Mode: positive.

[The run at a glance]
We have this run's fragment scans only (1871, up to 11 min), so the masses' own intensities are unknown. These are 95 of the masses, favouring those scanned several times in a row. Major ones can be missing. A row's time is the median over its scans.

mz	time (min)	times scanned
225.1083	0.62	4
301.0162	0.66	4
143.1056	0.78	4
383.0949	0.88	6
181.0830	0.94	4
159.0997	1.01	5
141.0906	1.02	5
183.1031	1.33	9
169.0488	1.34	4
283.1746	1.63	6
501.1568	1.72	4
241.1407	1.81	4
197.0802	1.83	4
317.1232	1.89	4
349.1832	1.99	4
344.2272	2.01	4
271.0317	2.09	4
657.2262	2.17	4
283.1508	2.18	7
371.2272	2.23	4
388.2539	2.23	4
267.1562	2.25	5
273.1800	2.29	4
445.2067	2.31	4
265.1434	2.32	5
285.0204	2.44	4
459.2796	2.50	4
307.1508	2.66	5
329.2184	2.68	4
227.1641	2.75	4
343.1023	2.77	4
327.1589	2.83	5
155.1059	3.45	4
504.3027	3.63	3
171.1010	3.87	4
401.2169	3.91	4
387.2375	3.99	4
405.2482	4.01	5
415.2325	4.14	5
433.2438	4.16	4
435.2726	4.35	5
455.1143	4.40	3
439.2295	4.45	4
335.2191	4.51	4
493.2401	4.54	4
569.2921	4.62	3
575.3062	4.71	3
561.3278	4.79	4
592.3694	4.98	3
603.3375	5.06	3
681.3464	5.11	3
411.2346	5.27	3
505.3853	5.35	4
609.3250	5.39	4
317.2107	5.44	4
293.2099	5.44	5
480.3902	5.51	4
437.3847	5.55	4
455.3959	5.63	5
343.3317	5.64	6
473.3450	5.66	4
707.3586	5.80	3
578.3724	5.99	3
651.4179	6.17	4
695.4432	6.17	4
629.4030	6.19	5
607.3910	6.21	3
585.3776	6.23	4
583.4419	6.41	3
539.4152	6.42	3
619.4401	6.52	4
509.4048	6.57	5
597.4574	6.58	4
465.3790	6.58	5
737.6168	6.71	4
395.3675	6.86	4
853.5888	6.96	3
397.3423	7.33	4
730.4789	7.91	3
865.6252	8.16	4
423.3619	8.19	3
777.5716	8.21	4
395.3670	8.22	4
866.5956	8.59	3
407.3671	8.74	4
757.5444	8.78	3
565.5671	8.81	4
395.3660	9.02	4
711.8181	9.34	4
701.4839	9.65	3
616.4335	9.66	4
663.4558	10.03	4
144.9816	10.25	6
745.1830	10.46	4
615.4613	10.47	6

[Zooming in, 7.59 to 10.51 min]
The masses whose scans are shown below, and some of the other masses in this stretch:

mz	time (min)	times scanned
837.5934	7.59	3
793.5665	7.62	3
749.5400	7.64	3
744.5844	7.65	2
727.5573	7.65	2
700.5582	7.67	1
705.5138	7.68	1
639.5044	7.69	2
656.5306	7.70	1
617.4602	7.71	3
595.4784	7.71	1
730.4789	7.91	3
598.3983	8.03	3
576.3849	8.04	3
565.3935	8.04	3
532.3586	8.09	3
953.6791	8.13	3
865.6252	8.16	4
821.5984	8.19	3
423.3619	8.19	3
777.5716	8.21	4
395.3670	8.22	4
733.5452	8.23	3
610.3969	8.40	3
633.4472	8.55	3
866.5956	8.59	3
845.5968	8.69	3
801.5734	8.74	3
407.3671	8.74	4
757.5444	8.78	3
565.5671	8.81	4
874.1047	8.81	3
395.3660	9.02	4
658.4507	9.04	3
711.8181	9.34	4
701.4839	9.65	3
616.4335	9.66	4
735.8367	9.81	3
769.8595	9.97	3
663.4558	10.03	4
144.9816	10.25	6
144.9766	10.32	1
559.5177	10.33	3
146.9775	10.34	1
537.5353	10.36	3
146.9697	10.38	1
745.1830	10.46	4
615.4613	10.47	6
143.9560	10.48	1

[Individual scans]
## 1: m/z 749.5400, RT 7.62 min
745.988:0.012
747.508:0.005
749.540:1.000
Ion formula probably C38H78NaO12+. Another ion of the same compound would help confirm this.

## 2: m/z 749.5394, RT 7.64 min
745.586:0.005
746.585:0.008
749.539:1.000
Ion formula probably C38H78NaO12+. Another ion of the same compound would help confirm this.

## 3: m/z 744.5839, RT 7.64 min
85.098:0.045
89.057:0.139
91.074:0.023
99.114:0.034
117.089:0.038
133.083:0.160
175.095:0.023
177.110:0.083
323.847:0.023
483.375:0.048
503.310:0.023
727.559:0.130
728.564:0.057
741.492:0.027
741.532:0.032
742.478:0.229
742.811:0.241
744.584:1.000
Ion formula probably C38H82NO12+. A better scan would help confirm this.

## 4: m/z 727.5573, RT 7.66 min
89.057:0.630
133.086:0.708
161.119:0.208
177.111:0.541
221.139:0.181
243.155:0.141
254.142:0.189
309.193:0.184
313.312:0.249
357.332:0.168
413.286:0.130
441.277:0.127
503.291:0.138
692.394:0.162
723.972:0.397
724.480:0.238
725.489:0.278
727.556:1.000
Ion formula probably C38H79O12+. A better scan would help confirm this.

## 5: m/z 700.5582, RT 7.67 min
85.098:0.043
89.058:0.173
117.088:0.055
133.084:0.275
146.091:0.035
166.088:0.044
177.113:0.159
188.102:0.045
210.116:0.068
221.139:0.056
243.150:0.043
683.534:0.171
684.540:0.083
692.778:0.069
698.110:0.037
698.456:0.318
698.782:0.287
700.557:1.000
Ion formula probably C36H78NO11+. A better scan would help confirm this.

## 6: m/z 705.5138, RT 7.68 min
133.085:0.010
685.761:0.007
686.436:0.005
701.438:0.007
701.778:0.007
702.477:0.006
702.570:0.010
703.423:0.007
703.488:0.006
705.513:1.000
Ion formula probably C37H74N2O8P+. A better scan would help confirm this.

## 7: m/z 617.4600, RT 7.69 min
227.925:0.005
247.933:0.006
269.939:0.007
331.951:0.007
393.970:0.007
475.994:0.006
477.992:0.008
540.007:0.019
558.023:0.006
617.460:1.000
Ion formula probably C32H66NaO9+. Another ion of the same compound would help confirm this.

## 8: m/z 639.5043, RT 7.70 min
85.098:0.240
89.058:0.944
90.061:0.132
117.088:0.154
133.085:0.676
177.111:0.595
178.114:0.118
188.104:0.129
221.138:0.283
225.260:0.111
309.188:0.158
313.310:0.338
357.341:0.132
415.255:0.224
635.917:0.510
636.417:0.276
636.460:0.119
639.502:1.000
Ion formula probably C34H71O10+. A better scan would help confirm this.

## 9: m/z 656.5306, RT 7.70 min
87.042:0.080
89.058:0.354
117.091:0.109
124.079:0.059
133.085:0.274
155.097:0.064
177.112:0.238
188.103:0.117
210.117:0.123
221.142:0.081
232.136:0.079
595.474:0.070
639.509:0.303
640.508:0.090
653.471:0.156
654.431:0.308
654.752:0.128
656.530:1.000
The ion is C34H74NO10+. A better scan would help confirm this.

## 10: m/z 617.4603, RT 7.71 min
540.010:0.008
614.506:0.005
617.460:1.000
Ion formula probably C32H66NaO9+. Another ion of the same compound would help confirm this.

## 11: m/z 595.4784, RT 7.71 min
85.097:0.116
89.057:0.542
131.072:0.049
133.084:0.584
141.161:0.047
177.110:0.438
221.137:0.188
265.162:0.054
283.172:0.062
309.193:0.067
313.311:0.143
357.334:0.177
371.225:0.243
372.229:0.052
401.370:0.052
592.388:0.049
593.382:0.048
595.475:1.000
Ion formula probably C32H67O9+. A better scan would help confirm this.

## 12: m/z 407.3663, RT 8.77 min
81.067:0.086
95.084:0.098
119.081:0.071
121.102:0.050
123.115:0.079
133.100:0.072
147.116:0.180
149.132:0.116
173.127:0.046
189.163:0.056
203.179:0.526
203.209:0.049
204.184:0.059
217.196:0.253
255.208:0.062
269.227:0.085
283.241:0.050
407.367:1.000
The ion is C30H47+.
Annotated peaks:
  407.367 = C30H47+ precursor
  283.241 = C21H31+
  269.227 = C20H29+
  203.179 = C15H23+
  189.163 = C14H21+
  149.132 = C11H17+
  147.116 = C11H15+

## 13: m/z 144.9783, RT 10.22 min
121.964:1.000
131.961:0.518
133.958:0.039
Likely inorganic or metal-containing ion.

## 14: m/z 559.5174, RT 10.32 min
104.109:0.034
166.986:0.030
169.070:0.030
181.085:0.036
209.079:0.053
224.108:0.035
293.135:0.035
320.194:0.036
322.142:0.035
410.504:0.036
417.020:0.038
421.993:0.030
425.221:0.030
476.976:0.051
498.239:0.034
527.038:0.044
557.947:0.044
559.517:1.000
Ion formula probably C34H68N2NaO2+. Another ion of the same compound would help confirm this.

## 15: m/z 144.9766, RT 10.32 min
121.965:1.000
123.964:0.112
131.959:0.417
Likely inorganic or metal-containing ion.

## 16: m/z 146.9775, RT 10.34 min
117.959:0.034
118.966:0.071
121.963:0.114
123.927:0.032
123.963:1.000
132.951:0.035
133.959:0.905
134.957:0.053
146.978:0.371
Likely inorganic or metal-containing ion. A better scan would help confirm this.

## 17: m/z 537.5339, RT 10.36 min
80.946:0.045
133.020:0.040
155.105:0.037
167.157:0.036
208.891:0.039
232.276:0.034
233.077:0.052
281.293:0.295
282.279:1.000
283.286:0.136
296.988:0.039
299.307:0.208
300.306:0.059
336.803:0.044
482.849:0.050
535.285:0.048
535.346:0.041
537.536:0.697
Ion C34H69N2O2+, likely [M+H]+ of C34H68N2O2; structure open. A better scan would help confirm this.
Structure candidates for C34H68N2O2 [M+H]+, most likely first:
  0.26 N-[2-(hexadecanoylamino)ethyl]hexadecanamide, CCCCCCCCCCCCCCCC(=O)NCCNC(=O)CCCCCCCCCCCCCCC
  0.05 2-hexyl-N-[2-(2-hexyldecanoylamino)ethyl]decanamide, CCCCCCCCC(CCCCCC)C(=O)NCCNC(=O)C(CCCCCC)CCCCCCCC
  0.69 other
Annotated peaks:
  537.536 = C34H69N2O2+ precursor
  282.279 = C18H36NO+
  281.293 = C18H37N2+

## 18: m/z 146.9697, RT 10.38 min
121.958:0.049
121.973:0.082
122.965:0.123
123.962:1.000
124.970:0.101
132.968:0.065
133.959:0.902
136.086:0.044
Likely inorganic or metal-containing ion.

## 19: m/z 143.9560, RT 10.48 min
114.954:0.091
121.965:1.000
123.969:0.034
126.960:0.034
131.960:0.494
Likely inorganic or metal-containing ion. A better scan would help confirm this.

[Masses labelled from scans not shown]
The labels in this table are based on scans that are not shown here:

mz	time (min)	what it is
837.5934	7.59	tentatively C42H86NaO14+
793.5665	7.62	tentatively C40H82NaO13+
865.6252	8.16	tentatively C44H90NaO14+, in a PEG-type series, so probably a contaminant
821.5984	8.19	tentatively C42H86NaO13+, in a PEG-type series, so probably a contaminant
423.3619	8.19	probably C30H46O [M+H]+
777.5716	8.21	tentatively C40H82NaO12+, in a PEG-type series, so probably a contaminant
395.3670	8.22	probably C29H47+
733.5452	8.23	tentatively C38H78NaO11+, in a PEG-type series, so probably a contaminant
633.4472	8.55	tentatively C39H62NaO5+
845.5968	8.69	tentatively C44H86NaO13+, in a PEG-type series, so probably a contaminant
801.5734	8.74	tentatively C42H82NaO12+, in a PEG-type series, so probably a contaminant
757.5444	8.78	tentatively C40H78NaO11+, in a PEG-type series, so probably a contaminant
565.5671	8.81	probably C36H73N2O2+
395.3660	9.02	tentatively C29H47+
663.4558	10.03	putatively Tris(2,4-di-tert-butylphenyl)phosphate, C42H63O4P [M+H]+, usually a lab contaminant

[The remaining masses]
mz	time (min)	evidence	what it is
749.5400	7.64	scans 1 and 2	tentatively C38H78NaO12+
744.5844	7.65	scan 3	tentatively C38H82NO12+
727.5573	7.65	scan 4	tentatively C38H79O12+
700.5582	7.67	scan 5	tentatively C36H78NO11+
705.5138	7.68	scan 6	tentatively C37H74N2O8P+
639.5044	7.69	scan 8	tentatively C34H71O10+
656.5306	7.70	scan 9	probably C34H74NO10+
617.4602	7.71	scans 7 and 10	tentatively C32H66NaO9+
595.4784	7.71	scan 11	tentatively C32H67O9+
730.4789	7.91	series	probably a PEG-type polymer or detergent, one of a series with steps of C2H4O
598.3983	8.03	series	probably a PEG-type polymer or detergent, one of a series with steps of C2H4O
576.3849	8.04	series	probably a PEG-type polymer or detergent, one of a series with steps of C2H4O
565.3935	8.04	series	probably a PEG-type polymer or detergent, one of a series with steps of C2H4O
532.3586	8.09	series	probably a PEG-type polymer or detergent, one of a series with steps of C2H4O
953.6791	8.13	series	probably a PEG-type polymer or detergent, one of a series with steps of C2H4O
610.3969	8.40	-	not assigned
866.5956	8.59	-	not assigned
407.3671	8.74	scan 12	C30H47+
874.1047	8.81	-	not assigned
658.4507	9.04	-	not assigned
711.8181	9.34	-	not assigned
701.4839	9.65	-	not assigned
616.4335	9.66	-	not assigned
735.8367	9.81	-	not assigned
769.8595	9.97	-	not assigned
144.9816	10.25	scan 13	probably an inorganic or metal-containing ion
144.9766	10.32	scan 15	probably an inorganic or metal-containing ion
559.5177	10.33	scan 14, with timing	probably [M+Na]+ of the molecule that gives 537.5353 (C34H68N2O2)
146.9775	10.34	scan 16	probably an inorganic or metal-containing ion
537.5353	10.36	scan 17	probably C34H68N2O2 [M+H]+
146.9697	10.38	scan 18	probably an inorganic or metal-containing ion
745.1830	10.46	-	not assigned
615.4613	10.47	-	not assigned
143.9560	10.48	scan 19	probably an inorganic or metal-containing ion

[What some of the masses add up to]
- At 10.36 min, 2 masses probably come from one molecule, C34H68N2O2: 537.5353 [M+H]+ and 559.5177 [M+Na]+.